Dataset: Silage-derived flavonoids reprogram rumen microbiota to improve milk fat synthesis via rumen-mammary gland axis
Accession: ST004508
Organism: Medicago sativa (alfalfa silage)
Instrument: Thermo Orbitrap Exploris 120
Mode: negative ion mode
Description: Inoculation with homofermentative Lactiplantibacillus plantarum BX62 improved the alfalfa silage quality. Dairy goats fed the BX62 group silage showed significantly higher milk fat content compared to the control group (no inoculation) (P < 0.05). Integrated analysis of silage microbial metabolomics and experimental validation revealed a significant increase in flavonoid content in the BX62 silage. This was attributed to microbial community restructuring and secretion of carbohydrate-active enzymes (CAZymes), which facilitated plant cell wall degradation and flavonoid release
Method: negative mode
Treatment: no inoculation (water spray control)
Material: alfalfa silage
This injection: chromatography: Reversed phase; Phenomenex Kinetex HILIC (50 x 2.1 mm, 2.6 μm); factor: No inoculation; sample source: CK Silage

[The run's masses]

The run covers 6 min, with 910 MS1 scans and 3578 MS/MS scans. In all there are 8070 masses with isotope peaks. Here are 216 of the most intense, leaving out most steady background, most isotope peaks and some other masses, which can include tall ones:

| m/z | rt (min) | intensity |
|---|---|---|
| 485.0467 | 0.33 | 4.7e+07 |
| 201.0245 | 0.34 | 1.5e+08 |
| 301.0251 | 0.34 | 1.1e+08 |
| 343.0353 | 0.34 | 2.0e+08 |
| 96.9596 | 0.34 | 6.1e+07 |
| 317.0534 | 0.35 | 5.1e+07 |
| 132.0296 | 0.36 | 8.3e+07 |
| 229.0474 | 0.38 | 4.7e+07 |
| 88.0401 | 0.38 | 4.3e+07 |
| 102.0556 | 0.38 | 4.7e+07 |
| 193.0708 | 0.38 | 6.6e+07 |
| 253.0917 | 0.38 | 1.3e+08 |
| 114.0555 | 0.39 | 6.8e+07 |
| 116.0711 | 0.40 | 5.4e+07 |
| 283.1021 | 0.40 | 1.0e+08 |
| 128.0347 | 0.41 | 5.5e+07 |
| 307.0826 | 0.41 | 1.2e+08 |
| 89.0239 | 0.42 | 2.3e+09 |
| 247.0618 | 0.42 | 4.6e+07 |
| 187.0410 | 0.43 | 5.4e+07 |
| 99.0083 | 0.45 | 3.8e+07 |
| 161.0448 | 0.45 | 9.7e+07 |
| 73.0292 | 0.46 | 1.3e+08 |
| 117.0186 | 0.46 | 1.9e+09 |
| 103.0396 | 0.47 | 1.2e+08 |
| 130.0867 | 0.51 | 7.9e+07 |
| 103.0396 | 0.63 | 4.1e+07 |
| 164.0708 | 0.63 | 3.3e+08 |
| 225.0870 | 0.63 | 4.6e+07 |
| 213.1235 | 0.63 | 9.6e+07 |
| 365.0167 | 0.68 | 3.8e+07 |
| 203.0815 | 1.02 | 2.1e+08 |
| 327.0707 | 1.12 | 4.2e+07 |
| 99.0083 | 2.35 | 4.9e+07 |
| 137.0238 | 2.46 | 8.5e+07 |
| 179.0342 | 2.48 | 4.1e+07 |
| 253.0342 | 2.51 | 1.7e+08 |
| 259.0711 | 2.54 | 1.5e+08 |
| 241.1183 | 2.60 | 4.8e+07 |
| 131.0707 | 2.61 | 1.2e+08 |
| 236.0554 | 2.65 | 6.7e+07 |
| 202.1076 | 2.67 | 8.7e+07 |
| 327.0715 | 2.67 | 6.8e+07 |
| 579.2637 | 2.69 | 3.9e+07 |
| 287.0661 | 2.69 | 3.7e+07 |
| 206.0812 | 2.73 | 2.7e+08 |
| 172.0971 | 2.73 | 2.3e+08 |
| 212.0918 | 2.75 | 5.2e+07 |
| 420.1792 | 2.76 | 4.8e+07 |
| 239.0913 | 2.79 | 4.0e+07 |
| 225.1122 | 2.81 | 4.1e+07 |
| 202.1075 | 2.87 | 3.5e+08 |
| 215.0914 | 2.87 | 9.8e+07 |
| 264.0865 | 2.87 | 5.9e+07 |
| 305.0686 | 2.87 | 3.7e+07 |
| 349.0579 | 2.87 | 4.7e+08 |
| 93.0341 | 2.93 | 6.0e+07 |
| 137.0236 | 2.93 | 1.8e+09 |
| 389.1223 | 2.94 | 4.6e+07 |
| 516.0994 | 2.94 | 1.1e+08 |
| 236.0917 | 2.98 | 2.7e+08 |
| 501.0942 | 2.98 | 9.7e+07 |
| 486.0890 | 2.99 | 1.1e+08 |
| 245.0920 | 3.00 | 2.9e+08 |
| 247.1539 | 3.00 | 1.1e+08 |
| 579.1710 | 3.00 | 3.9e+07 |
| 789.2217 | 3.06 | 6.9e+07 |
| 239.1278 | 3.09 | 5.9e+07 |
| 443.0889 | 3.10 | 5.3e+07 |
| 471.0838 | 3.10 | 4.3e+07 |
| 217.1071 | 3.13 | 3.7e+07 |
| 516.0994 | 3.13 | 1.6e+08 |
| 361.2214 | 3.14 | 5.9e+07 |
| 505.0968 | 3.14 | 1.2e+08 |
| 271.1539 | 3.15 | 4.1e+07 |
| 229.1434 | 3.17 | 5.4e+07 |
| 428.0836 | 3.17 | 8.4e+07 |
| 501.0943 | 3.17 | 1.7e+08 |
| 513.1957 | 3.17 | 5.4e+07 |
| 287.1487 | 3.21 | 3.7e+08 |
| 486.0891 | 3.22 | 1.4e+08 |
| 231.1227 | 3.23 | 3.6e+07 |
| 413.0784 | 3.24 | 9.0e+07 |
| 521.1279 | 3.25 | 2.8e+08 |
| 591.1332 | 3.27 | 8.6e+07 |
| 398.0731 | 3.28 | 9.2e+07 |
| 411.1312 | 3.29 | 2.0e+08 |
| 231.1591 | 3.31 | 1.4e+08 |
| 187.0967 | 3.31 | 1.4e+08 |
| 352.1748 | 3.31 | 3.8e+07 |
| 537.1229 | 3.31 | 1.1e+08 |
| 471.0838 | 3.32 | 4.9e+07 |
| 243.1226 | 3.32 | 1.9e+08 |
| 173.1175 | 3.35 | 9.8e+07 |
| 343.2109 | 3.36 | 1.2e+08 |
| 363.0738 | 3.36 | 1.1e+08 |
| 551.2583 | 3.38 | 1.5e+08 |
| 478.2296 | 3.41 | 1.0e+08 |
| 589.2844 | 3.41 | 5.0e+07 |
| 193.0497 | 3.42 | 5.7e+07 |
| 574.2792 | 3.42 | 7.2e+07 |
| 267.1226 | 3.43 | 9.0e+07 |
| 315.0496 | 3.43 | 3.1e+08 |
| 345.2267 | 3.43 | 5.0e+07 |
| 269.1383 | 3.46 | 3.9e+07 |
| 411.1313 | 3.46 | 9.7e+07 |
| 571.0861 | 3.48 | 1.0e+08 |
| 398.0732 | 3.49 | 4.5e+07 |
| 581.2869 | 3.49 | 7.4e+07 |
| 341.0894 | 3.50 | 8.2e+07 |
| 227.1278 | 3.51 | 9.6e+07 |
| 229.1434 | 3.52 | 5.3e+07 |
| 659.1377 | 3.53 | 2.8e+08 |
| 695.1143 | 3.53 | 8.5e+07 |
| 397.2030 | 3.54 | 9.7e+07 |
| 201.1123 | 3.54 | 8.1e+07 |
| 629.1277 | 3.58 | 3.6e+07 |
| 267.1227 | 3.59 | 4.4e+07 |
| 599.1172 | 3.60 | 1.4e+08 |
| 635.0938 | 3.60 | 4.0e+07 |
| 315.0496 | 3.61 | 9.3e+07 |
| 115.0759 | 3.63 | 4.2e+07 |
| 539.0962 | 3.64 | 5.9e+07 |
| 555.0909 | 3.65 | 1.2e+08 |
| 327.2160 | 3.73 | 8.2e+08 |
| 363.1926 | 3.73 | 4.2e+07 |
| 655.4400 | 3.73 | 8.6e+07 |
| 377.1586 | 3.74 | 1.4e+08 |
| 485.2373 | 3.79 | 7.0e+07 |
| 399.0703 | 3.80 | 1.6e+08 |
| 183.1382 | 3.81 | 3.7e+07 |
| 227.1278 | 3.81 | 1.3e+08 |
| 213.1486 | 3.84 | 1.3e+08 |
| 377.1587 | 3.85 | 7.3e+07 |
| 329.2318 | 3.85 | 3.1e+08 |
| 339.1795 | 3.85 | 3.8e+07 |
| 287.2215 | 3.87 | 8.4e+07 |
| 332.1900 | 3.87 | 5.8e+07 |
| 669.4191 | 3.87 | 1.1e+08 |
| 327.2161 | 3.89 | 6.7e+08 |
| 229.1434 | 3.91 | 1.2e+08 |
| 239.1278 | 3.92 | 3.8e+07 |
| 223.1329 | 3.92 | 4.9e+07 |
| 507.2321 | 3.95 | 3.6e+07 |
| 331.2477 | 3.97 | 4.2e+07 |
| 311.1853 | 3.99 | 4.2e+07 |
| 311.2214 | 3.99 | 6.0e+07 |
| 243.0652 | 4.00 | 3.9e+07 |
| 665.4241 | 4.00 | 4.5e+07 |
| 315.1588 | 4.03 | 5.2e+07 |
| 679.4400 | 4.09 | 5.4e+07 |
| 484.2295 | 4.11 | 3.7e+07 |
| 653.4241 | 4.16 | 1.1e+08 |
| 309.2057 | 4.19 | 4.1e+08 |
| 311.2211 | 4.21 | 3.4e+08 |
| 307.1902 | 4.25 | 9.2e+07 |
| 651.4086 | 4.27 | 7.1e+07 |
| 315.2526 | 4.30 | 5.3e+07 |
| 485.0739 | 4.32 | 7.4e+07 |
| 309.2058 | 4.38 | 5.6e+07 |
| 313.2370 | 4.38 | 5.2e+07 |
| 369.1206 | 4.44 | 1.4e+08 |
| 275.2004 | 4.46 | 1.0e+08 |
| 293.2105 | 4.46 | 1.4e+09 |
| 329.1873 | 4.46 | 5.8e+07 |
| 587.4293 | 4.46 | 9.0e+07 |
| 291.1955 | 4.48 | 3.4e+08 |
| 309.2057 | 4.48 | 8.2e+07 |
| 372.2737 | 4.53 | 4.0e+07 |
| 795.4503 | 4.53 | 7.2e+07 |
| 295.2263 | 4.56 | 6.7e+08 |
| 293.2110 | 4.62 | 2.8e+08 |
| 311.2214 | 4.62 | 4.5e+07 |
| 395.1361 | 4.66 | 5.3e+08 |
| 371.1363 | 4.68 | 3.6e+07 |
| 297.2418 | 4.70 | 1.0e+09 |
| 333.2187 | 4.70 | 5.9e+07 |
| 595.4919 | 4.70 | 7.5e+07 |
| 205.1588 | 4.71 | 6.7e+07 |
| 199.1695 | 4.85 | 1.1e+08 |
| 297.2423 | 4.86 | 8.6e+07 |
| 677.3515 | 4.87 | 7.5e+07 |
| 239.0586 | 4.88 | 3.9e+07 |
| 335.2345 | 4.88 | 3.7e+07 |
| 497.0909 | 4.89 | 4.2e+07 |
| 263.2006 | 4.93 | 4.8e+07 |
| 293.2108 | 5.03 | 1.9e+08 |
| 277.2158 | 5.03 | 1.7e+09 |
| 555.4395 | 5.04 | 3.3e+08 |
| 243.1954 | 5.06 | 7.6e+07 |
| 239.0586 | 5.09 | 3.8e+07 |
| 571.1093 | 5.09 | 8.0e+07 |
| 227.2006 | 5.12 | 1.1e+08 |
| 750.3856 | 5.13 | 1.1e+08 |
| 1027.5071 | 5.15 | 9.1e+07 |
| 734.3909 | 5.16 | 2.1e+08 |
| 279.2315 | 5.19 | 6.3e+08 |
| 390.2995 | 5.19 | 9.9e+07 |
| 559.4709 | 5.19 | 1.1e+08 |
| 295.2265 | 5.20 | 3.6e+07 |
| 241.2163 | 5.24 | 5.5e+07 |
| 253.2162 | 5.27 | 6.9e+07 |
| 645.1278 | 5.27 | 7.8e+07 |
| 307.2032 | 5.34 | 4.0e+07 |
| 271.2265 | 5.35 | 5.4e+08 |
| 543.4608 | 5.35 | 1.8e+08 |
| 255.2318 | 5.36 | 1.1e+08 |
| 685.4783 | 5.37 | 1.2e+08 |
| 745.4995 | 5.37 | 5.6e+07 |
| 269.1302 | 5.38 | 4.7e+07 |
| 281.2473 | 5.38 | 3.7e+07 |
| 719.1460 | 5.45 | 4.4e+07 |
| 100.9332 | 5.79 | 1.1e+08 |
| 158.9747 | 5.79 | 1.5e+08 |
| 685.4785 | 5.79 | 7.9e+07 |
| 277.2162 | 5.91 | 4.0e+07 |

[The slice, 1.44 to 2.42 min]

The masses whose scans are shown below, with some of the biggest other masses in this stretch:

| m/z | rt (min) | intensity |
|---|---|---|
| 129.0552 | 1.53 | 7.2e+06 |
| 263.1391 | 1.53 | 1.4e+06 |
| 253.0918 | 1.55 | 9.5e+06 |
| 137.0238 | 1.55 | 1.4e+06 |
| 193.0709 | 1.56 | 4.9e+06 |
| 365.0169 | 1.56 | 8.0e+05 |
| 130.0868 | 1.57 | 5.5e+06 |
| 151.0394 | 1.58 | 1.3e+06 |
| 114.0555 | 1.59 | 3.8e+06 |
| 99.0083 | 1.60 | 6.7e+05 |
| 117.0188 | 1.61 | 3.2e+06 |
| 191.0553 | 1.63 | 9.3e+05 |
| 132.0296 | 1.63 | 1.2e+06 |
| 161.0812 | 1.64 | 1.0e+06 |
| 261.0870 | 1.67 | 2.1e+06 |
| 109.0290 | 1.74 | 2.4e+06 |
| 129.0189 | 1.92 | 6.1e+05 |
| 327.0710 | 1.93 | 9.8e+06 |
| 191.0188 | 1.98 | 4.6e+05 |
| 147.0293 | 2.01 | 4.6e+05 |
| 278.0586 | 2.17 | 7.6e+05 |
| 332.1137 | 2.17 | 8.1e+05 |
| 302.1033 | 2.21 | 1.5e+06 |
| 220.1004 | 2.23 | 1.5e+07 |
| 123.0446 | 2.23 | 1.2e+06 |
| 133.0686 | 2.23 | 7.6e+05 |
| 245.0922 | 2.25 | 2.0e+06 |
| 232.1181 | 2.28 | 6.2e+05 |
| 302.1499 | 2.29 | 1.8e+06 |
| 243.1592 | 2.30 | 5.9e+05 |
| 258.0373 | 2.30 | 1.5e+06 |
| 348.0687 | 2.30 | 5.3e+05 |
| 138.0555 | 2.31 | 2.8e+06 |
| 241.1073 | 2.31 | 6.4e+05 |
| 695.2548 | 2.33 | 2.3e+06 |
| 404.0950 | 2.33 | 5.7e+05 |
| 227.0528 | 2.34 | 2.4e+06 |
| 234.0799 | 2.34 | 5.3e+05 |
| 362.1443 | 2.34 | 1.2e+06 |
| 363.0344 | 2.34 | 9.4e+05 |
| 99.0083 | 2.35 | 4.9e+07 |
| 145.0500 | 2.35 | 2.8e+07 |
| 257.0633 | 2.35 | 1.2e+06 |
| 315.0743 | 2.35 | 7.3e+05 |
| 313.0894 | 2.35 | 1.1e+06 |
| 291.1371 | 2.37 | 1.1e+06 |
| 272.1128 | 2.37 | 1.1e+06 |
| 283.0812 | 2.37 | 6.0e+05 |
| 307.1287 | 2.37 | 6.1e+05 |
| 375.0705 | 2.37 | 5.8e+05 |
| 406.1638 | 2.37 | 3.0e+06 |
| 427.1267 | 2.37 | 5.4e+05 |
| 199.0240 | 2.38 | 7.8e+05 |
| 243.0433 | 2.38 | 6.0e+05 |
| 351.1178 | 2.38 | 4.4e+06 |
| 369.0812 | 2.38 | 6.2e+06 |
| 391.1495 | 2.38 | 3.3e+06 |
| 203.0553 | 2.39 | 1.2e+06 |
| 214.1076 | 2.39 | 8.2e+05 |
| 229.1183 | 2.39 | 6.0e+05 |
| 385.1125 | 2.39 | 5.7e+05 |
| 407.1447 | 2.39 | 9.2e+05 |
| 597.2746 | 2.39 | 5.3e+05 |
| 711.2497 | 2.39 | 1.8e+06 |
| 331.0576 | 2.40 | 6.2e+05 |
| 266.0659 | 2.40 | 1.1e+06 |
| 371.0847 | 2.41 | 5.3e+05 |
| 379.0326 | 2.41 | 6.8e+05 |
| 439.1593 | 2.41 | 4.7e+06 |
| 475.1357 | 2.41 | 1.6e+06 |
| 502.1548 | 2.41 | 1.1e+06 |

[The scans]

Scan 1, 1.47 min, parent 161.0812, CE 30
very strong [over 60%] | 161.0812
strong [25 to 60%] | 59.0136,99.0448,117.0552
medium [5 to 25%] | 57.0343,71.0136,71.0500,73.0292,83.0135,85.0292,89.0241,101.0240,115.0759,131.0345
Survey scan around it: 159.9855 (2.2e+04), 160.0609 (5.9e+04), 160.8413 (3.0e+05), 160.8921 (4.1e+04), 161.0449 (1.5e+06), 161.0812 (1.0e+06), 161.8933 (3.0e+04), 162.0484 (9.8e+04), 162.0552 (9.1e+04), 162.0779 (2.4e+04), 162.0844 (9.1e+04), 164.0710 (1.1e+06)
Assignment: Composition C7H13O4-; not identified further. (p = 0.98).
Annotated peaks: 57.0343 C3H5O- | 59.0136 C2H3O2- | 71.0136 C3H3O2- | 71.0500 C4H7O- | 73.0292 C3H5O2- | 83.0135 C4H3O2- | 85.0292 C4H5O2- | 89.0241 C3H5O3- | 99.0448 C5H7O2- | 101.0240 C4H5O3- | 115.0759 C6H11O2- | 117.0552 C5H9O3- | 131.0345 C5H7O4- | 161.0812 C7H13O4- (precursor)

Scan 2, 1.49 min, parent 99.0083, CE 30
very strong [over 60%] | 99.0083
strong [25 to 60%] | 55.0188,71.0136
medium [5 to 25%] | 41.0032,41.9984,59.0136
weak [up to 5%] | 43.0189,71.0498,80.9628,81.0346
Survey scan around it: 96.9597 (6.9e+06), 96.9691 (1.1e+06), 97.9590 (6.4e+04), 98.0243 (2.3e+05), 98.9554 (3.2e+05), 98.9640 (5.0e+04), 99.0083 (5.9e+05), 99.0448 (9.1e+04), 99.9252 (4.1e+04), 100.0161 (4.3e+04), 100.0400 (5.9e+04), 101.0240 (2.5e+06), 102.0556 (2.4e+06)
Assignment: Composition C4H3O3-; not identified further. May be an in-source fragment. (p = 1.00).
Annotated peaks: 41.0032 C2HO- | 43.0189 C2H3O- | 55.0188 C3H3O- | 71.0136 C3H3O2- | 99.0083 C4H3O3- (precursor)

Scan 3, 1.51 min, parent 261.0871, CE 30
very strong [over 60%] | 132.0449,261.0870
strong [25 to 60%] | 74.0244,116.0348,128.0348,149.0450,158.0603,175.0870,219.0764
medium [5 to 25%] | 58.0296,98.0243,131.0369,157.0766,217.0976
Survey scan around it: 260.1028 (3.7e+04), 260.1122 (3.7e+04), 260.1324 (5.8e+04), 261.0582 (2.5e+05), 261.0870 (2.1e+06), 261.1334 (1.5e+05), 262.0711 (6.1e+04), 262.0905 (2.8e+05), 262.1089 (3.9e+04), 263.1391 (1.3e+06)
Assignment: Composition C13H13N2O4-; not identified further. (p = 1.00).
Annotated peaks: 58.0296 C2H4NO- | 74.0244 C2H4NO2- | 98.0243 C4H4NO2- | 116.0348 C4H6NO3- | 128.0348 C5H6NO3- | 131.0369 C8H5NO-• | 132.0449 C8H6NO- | 157.0766 C10H9N2- | 158.0603 C10H8NO- | 175.0870 C10H11N2O- | 217.0976 C12H13N2O2- | 219.0764 C11H11N2O3- | 261.0870 C13H13N2O4- (precursor)

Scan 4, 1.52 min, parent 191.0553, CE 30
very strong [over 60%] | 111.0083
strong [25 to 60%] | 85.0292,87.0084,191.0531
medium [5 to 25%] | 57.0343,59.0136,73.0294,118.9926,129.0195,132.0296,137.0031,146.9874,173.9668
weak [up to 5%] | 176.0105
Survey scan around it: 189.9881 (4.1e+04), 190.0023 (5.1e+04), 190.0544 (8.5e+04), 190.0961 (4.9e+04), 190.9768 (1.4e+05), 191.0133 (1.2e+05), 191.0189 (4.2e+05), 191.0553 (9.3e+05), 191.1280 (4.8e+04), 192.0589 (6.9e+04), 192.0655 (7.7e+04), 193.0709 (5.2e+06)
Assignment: Composition C7H11O6-; not identified further. (p = 0.99).
Annotated peaks: 57.0343 C3H5O- | 59.0136 C2H3O2- | 73.0294 C3H5O2- | 85.0292 C4H5O2- | 87.0084 C3H3O3- | 111.0083 C5H3O3- | 129.0195 C5H5O4- | 191.0531 C7H11O6- (precursor)

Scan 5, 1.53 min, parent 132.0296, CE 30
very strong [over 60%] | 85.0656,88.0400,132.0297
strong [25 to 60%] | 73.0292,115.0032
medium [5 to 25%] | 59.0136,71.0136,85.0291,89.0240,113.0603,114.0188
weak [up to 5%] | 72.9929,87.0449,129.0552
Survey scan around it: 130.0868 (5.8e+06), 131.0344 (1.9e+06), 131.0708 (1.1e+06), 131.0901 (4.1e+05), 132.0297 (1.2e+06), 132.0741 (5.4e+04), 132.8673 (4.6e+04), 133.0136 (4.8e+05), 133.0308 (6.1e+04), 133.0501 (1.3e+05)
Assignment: Composition C4H6NO4-; not identified further. (p = 1.00).
Annotated peaks: 59.0136 C2H3O2- | 71.0136 C3H3O2- | 73.0292 C3H5O2- | 88.0400 C3H6NO2- | 89.0240 C3H5O3- | 114.0188 C4H4NO3- | 115.0032 C4H3O4- | 132.0297 C4H6NO4- (precursor)

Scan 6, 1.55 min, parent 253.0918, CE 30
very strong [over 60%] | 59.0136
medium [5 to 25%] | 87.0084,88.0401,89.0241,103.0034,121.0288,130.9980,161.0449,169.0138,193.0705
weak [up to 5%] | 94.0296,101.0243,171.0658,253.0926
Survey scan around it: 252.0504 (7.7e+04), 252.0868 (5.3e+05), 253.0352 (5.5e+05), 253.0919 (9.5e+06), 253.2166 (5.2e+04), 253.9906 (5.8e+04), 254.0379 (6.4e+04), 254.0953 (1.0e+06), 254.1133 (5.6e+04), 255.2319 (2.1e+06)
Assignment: Composition C9H17O8-; not identified further. (p = 1.00).
Annotated peaks: 59.0136 C2H3O2- | 87.0084 C3H3O3- | 89.0241 C3H5O3- | 103.0034 C3H3O4- | 121.0288 C7H5O2- | 130.9980 C4H3O5- | 161.0449 C6H9O5- | 169.0138 C7H5O5- | 193.0705 C7H13O6- | 253.0926 C9H17O8- (precursor)

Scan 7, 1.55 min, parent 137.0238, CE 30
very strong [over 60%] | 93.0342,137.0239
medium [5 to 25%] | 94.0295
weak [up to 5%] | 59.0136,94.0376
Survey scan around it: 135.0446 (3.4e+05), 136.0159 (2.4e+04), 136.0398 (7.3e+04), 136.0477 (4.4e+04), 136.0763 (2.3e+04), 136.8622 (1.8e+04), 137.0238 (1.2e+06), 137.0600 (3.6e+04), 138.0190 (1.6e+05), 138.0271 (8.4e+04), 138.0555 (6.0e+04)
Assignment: Composition C7H5O3-; not identified further. May be an in-source fragment. (p = 1.00).
Annotated peaks: 93.0342 C6H5O- | 137.0239 C7H5O3- (precursor)

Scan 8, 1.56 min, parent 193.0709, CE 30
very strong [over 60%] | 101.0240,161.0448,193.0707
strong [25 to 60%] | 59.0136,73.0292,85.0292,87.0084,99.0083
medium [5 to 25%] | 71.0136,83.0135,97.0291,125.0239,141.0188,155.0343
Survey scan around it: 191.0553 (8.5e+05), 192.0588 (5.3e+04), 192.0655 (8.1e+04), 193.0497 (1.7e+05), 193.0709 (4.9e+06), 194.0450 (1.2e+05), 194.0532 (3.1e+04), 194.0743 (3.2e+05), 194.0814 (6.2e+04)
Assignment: C7H14O6, [M-H]-: Quebrachitol or an isomer (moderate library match). OC1C(O)C(O)C(OC)C(O)C1O.
Annotated peaks: 59.0136 C2H3O2- | 71.0136 C3H3O2- | 73.0292 C3H5O2- | 83.0135 C4H3O2- | 85.0292 C4H5O2- | 87.0084 C3H3O3- | 97.0291 C5H5O2- | 99.0083 C4H3O3- | 101.0240 C4H5O3- | 125.0239 C6H5O3- | 141.0188 C6H5O4- | 161.0448 C6H9O5- | 193.0707 C7H13O6- (precursor)

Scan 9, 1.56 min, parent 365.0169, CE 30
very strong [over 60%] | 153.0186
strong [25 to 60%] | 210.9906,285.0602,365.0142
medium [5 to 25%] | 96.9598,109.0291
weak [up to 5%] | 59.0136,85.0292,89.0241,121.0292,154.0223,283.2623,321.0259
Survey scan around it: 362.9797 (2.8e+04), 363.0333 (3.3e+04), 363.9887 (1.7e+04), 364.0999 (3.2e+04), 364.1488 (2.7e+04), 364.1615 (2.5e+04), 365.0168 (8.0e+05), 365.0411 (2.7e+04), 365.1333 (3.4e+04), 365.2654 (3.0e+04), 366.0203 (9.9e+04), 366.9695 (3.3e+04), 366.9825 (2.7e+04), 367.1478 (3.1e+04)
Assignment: Composition C12H13O11S-; not identified further. (p = 1.00).
Annotated peaks: 89.0241 C3H5O3- | 96.9598 HO4S- | 109.0291 C6H5O2- | 153.0186 C7H5O4- | 210.9906 C5H7O7S- | 285.0602 C12H13O8- | 365.0142 C12H13O11S- (precursor)

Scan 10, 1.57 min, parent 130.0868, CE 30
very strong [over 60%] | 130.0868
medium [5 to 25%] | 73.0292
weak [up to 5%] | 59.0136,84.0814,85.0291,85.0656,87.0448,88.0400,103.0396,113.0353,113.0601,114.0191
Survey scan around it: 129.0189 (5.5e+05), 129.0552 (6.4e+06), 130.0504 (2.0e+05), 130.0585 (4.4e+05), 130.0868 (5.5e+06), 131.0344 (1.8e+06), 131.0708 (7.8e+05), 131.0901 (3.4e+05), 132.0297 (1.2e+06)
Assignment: Composition C6H12NO2-; not identified further. (p = 1.00). Class: Carboxylic acids and derivatives.
Annotated peaks: 59.0136 C2H3O2- | 73.0292 C3H5O2- | 84.0814 C5H10N- | 85.0291 C4H5O2- | 85.0656 C5H9O- | 87.0448 C4H7O2- | 88.0400 C3H6NO2- | 113.0601 C6H9O2- | 130.0868 C6H12NO2- (precursor)

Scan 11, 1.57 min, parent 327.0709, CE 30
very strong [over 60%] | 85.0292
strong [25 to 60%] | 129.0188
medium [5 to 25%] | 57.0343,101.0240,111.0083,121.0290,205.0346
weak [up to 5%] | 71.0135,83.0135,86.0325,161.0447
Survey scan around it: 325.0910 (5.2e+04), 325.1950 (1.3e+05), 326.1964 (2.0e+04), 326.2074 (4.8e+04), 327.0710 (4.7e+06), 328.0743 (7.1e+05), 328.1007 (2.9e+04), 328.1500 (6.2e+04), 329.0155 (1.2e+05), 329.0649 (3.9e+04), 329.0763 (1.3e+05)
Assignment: Likely formula C14H16O9 ([M-H]-, ion C14H15O9-). (p = 0.99).
Annotated peaks: 57.0343 C3H5O- | 85.0292 C4H5O2- | 101.0240 C4H5O3- | 111.0083 C5H3O3- | 121.0290 C7H5O2- | 129.0188 C5H5O4- | 205.0346 C7H9O7-

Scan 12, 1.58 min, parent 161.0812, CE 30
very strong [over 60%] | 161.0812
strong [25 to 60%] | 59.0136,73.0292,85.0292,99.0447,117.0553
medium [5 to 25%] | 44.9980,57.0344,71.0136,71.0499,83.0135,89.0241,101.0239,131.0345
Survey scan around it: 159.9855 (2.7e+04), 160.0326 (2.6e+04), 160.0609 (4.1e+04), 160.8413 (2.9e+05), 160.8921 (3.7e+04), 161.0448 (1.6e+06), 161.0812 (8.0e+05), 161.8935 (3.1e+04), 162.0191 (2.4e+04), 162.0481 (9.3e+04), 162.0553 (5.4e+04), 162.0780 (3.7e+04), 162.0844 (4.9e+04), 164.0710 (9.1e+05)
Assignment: Composition C7H13O4-; not identified further. (p = 0.98).
Annotated peaks: 44.9980 CHO2- | 57.0344 C3H5O- | 59.0136 C2H3O2- | 71.0136 C3H3O2- | 71.0499 C4H7O- | 73.0292 C3H5O2- | 83.0135 C4H3O2- | 85.0292 C4H5O2- | 89.0241 C3H5O3- | 99.0447 C5H7O2- | 101.0239 C4H5O3- | 117.0553 C5H9O3- | 131.0345 C5H7O4- | 161.0812 C7H13O4- (precursor)

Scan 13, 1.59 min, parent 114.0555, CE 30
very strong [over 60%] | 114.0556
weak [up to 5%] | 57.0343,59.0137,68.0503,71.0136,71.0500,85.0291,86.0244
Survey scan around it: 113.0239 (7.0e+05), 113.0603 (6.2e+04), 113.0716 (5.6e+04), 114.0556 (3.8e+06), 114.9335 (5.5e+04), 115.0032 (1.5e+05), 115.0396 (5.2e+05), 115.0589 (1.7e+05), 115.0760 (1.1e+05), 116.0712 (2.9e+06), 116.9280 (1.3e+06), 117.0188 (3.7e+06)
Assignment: Composition C5H8NO2-; not identified further. (p = 1.00). Class: Carboxylic acids and derivatives.
Annotated peaks: 57.0343 C3H5O- | 59.0137 C2H3O2- | 68.0503 C4H6N- | 71.0136 C3H3O2- | 71.0500 C4H7O- | 85.0291 C4H5O2- | 86.0244 C3H4NO2- | 114.0556 C5H8NO2- (precursor)

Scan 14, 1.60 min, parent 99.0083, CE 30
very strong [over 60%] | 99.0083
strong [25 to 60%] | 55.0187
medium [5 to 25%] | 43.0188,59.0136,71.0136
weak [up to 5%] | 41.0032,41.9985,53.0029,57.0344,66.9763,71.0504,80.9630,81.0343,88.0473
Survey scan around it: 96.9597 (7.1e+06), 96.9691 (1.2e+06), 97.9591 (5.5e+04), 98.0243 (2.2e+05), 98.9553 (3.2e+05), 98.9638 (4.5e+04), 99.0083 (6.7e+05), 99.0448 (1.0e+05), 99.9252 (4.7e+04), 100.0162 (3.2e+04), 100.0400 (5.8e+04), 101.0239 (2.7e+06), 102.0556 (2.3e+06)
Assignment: Level 3: related to the [M-H]- ion of 4-Ethoxy-4-oxobut-2-enoic acid, CCOC(=O)C=CC(=O)O, with -C2H4O (-44.0262 Da). That gives C4H4O3 ([M-H]-). The link is tentative.
Annotated peaks: 41.0032 C2HO- | 43.0188 C2H3O- | 53.0029 C3HO- | 55.0187 C3H3O- | 71.0136 C3H3O2- | 99.0083 C4H3O3- (precursor)

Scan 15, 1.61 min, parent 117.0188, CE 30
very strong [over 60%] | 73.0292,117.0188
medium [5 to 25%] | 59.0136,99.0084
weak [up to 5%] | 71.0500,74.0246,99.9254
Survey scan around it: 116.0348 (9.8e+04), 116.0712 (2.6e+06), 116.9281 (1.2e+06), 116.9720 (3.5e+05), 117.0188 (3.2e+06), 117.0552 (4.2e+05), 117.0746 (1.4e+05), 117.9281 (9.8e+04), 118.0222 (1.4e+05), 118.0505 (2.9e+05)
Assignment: Composition C4H5O4-; not identified further. (p = 1.00).
Annotated peaks: 59.0136 C2H3O2- | 73.0292 C3H5O2- | 99.0084 C4H3O3- | 117.0188 C4H5O4- (precursor)

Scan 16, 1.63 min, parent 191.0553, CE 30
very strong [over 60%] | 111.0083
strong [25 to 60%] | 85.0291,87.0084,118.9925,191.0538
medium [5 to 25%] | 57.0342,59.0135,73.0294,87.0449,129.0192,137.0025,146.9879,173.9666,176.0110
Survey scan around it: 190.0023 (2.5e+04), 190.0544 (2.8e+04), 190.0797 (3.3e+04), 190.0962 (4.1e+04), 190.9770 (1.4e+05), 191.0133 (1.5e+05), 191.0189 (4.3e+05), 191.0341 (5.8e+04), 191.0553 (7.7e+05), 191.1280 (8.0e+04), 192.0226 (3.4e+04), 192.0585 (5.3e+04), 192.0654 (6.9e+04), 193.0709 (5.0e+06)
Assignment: Composition C7H11O6-; not identified further. (p = 0.99).
Annotated peaks: 57.0342 C3H5O- | 59.0135 C2H3O2- | 73.0294 C3H5O2- | 85.0291 C4H5O2- | 87.0084 C3H3O3- | 87.0449 C4H7O2- | 111.0083 C5H3O3- | 129.0192 C5H5O4- | 191.0538 C7H11O6- (precursor)

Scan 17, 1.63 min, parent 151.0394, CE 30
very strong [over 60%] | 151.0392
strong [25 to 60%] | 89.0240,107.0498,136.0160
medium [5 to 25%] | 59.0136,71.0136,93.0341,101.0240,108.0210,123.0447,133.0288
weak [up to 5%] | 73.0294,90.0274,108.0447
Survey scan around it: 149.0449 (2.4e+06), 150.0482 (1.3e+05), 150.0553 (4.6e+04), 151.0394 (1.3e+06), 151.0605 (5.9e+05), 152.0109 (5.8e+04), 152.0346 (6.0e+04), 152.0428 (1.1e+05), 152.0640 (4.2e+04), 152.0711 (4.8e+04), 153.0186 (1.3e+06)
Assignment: Composition C8H7O3-; not identified further. (p = 1.00).
Annotated peaks: 59.0136 C2H3O2- | 71.0136 C3H3O2- | 93.0341 C6H5O- | 101.0240 C4H5O3- | 107.0498 C7H7O- | 108.0210 C6H4O2-• | 123.0447 C7H7O2- | 133.0288 C8H5O2- | 136.0160 C7H4O3-• | 151.0392 C8H7O3- (precursor)

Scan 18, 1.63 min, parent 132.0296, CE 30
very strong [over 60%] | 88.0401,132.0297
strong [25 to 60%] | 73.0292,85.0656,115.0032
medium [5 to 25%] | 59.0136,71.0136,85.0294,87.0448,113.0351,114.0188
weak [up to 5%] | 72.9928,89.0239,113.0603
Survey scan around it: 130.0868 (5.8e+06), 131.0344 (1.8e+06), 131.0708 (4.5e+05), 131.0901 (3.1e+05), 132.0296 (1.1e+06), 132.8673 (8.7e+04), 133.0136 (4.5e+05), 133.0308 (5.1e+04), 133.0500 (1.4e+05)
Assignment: Composition C4H6NO4-; not identified further. (p = 1.00).
Annotated peaks: 59.0136 C2H3O2- | 71.0136 C3H3O2- | 72.9928 C2HO3- | 73.0292 C3H5O2- | 88.0401 C3H6NO2- | 89.0239 C3H5O3- | 114.0188 C4H4NO3- | 115.0032 C4H3O4- | 132.0297 C4H6NO4- (precursor)

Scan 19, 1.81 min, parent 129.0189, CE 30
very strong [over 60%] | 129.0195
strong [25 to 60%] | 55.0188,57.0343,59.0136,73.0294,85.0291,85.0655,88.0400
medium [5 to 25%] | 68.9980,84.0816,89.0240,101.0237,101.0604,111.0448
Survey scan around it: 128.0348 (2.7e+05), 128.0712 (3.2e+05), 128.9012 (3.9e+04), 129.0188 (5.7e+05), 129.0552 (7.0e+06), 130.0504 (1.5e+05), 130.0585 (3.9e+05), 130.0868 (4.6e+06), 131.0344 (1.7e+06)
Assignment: Composition C5H5O4-; not identified further. (p = 0.99).
Annotated peaks: 55.0188 C3H3O- | 57.0343 C3H5O- | 59.0136 C2H3O2- | 68.9980 C3HO2- | 73.0294 C3H5O2- | 85.0291 C4H5O2- | 101.0237 C4H5O3- | 129.0195 C5H5O4- (precursor)

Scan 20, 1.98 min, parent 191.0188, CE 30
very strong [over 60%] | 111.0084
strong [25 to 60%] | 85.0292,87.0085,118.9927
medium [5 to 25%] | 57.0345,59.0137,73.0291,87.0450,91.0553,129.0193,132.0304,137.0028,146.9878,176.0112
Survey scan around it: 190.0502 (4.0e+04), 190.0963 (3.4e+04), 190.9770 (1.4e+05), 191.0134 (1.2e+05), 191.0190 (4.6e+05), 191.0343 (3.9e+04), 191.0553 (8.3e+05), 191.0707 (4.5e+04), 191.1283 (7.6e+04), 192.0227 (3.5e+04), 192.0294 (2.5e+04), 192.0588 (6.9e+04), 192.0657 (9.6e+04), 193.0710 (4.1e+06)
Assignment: C6H8O7, [M-H]-: Citric acid or an isomer (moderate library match). O=C(O)CC(O)(CC(=O)O)C(=O)O. Class: Organic acids and derivatives / Carboxylic acids and derivatives.
Annotated peaks: 57.0345 C3H5O- | 85.0292 C4H5O2- | 87.0085 C3H3O3- | 111.0084 C5H3O3- | 129.0193 C5H5O4-

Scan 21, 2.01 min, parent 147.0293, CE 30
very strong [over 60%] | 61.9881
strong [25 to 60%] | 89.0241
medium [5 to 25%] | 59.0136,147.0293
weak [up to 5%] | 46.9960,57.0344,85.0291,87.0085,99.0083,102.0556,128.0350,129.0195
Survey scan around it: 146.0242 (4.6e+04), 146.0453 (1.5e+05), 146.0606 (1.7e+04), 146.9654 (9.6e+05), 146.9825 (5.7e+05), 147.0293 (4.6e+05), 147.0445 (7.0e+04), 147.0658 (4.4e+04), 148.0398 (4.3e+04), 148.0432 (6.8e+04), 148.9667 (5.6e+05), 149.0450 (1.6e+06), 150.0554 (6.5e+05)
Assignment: Composition C5H7O5-; not identified further. Some main peaks are unassigned, so the spectrum may be mixed. The spectrum may be mixed.

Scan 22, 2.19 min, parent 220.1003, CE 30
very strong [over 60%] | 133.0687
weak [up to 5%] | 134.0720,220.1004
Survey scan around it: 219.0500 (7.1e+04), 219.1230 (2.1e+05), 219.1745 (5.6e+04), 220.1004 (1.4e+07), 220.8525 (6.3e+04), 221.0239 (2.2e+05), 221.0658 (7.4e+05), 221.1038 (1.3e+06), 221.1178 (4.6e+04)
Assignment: Likely formula C9H19NO3S ([M-H]-, ion C9H18NO3S-). (p = 1.00). Class: Carboxylic acids and derivatives.
Candidates for C9H19NO3S [M-H]-, with the chance of each: 0.10 3-sulfanylhexan-1-ol-cysteine, CCCC(CCO)SCC(N)C(=O)O | 0.07 CC(C)C(CCO)SCC(N)C(=O)O | 0.83 none of these
Annotated peaks: 133.0687 C6H13OS- | 220.1004 C9H18NO3S- (precursor)

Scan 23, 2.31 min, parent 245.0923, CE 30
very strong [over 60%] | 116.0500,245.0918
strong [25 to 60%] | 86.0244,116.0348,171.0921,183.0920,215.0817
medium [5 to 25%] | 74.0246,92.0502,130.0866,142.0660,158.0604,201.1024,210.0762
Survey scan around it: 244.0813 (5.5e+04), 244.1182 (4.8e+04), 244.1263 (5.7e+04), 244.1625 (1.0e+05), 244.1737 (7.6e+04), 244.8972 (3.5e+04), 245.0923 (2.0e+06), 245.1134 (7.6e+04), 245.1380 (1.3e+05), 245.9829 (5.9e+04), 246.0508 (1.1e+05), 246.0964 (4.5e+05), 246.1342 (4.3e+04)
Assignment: Likely formula C13H14N2O3 ([M-H]-, ion C13H13N2O3-). (p = 1.00).
Candidates for C13H14N2O3 [M-H]-, with the chance of each: 0.38 O=C(O)C1Cc2c([nH]c3ccccc23)C(CO)N1 | 0.06 O=C(O)C(Cc1c[nH]c2ccccc12)N=CCO | 0.56 none of these
Annotated peaks: 74.0246 C2H4NO2- | 86.0244 C3H4NO2- | 92.0502 C6H6N- | 116.0348 C4H6NO3- | 116.0500 C8H6N- | 142.0660 C10H8N- | 158.0604 C10H8NO- | 171.0921 C11H11N2- | 183.0920 C12H11N2- | 201.1024 C12H13N2O- | 215.0817 C12H11N2O2- | 245.0918 C13H13N2O3- (precursor)

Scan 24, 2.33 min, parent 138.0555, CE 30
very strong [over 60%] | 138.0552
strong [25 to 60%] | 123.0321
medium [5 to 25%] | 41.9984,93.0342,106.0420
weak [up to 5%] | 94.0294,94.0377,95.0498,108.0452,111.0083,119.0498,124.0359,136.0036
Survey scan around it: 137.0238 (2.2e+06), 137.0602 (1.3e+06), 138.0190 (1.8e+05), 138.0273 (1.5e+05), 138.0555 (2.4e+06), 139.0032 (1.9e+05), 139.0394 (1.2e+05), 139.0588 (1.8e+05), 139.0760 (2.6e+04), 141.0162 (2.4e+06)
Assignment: Composition C7H8NO2-; not identified further. (p = 1.00).
Annotated peaks: 41.9984 CNO- | 93.0342 C6H5O- | 94.0294 C5H4NO- | 95.0498 C6H7O- | 123.0321 C6H5NO2-• | 138.0552 C7H8NO2- (precursor)

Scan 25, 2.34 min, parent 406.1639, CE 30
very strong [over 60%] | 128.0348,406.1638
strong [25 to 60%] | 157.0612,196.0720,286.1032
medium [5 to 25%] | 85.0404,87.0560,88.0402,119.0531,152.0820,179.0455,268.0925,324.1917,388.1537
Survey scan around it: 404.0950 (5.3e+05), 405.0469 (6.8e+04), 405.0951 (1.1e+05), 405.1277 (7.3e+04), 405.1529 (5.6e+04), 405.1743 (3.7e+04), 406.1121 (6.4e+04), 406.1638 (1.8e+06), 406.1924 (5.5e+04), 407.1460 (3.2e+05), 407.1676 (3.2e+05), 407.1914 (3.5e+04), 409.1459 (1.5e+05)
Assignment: Likely formula C16H29N3O7S ([M-H]-, ion C16H28N3O7S-). (p = 0.93).
Annotated peaks: 85.0404 C3H5N2O- | 87.0560 C3H7N2O- | 88.0402 C3H6NO2- | 119.0531 C5H11OS- | 128.0348 C5H6NO3- | 152.0820 C7H10N3O- | 157.0612 C6H9N2O3- | 179.0455 C8H7N2O3- | 196.0720 C8H10N3O3- | 268.0925 C11H14N3O5- | 286.1032 C11H16N3O6- | 324.1917 C16H26N3O4- | 388.1537 C16H26N3O6S- | 406.1638 C16H28N3O7S- (precursor)

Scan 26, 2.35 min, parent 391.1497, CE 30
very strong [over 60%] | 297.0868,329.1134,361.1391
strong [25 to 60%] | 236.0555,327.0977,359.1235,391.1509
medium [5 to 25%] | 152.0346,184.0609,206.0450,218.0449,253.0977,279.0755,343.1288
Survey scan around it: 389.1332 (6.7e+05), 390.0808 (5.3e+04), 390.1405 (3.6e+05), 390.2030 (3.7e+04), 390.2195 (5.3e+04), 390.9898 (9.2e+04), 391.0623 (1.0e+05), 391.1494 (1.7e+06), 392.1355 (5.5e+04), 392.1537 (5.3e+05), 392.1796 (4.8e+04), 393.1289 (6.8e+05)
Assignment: Likely formula C19H24N2O7 ([M-H]-, ion C19H23N2O7-). (p = 0.99).
Annotated peaks: 152.0346 C7H6NO3- | 184.0609 C8H10NO4- | 206.0450 C10H8NO4- | 218.0449 C11H8NO4- | 236.0555 C11H10NO5- | 253.0977 C15H13N2O2- | 279.0755 C16H11N2O3- | 297.0868 C16H13N2O4- | 327.0977 C17H15N2O5- | 329.1134 C17H17N2O5- | 343.1288 C18H19N2O5- | 359.1235 C18H19N2O6- | 361.1391 C18H21N2O6- | 391.1509 C19H23N2O7- (precursor)

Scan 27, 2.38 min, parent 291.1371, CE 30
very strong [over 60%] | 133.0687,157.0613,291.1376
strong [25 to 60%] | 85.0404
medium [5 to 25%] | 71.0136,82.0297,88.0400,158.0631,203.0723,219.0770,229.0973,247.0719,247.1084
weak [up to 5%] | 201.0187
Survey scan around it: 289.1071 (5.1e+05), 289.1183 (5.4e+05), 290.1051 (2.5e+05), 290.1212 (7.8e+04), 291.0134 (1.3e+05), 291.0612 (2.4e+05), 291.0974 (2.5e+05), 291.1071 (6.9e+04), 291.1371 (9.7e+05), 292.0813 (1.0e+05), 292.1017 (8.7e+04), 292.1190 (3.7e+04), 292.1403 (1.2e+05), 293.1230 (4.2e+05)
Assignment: Candidate ion formulas, none certain: C12H23N2O4S-, score 0.53. If right, neutral C12H24N2O4S, [M-H]-. Under C12H23N2O4S-: assigned product ions: 157.0613 C6H9N2O3-, 133.0687 C6H13OS-, 88.0400 C3H6NO2-, 85.0404 C3H5N2O-, 82.0297 C4H4NO-, 71.0136 C3H3O2-. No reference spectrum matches.

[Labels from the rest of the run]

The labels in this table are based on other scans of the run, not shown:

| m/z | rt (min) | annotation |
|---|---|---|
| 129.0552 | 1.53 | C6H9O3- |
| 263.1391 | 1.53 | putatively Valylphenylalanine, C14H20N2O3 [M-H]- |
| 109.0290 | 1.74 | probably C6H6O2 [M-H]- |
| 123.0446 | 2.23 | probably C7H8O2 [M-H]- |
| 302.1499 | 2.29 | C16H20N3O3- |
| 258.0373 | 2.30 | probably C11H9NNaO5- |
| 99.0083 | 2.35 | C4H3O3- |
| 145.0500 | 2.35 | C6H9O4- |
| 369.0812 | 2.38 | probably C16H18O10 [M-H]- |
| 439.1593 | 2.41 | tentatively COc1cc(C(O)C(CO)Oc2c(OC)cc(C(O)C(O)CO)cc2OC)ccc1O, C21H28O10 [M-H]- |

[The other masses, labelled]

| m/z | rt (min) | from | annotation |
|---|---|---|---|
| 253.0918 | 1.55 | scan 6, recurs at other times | C9H17O8- (perhaps background, or a peak's tail) |
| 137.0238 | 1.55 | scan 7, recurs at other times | C7H5O3- (perhaps background, or a peak's tail) |
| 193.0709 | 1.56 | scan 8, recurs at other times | tentatively Quebrachitol or an isomer, C7H14O6 [M-H]- (perhaps background, or a peak's tail) |
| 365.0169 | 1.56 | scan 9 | C12H13O11S- |
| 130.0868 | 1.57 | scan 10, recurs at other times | C6H12NO2- (perhaps background, or a peak's tail) |
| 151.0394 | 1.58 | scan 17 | C8H7O3- |
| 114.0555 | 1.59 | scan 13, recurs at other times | C5H8NO2- (perhaps background, or a peak's tail) |
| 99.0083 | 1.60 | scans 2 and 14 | probably C4H4O3 [M-H]- |
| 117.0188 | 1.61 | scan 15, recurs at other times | C4H5O4- (perhaps background, or a peak's tail) |
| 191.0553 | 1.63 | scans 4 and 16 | C7H11O6- |
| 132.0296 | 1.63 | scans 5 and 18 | C4H6NO4- |
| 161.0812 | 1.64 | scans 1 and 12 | C7H13O4- |
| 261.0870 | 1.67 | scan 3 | C13H13N2O4- |
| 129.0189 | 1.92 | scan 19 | C5H5O4- |
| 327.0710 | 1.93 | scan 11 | probably C14H16O9 [M-H]- |
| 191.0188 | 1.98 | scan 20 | tentatively Citric acid or an isomer, C6H8O7 [M-H]- |
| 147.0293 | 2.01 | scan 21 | probably C5H7O5- (the spectrum may be mixed) |
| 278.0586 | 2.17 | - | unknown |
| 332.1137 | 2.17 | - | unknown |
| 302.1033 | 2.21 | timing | probably [M-H+CH3COONa]- of the molecule that gives 220.1004 (C9H19NO3S) |
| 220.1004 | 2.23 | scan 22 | probably C9H19NO3S [M-H]- |
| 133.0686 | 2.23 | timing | probably an in-source fragment of the molecule that gives 220.1004 (C9H19NO3S) |
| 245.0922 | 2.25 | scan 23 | probably C13H14N2O3 [M-H]- |
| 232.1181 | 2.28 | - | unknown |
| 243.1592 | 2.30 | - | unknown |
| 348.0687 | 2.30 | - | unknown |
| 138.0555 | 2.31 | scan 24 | C7H8NO2- |
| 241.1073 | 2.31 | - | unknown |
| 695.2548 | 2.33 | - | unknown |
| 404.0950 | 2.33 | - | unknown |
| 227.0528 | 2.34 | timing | probably [M-H+CH3COONa]- of the molecule that gives 145.0500 (C6H10O4) |
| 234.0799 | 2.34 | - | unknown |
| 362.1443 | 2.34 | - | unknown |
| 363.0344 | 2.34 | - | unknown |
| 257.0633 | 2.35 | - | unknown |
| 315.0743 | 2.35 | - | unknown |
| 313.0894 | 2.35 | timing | probably [2M+Na-2H]- of the molecule that gives 145.0500 (C6H10O4) |
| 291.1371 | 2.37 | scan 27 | unknown |
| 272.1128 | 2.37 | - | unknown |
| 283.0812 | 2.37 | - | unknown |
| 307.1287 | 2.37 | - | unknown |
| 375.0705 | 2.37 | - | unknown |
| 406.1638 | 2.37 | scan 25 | probably C16H29N3O7S [M-H]- |
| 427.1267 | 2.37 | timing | probably [M+Cl]- of the molecule that gives 391.1495 (C19H24N2O7) |
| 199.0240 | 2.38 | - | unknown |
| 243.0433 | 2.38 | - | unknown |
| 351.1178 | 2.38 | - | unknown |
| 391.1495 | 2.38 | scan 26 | probably C19H24N2O7 [M-H]- |
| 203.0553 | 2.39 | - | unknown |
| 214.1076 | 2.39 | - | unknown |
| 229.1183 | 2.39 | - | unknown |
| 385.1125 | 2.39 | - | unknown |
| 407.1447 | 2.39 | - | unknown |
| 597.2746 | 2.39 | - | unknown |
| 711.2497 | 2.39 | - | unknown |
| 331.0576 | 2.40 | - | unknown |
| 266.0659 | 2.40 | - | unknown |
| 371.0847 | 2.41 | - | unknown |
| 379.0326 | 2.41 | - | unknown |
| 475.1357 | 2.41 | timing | probably [M+Cl]- of the molecule that gives 439.1593 (C21H28O10) |
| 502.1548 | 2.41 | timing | probably [M+NO3]- of the molecule that gives 439.1593 (C21H28O10) |

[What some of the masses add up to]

- At 2.23 min, 3 masses probably come from one molecule, C9H19NO3S: 220.1004 [M-H]-, 302.1033 [M-H+CH3COONa]- and 133.0686 fragment.
- At 2.35 min, 3 masses probably come from one molecule, C6H10O4: 145.0500 [M-H]-, 227.0528 [M-H+CH3COONa]- and 313.0894 [2M+Na-2H]-.
- At 2.38 min, 2 masses probably come from one molecule, C19H24N2O7: 391.1495 [M-H]- and 427.1267 [M+Cl]-.
- At 2.41 min, 3 masses probably come from one molecule, tentatively COc1cc(C(O)C(CO)Oc2c(OC)cc(C(O)C(O)CO)cc2OC)ccc1O (C21H28O10): 439.1593 [M-H]-, 475.1357 [M+Cl]- and 502.1548 [M+NO3]-.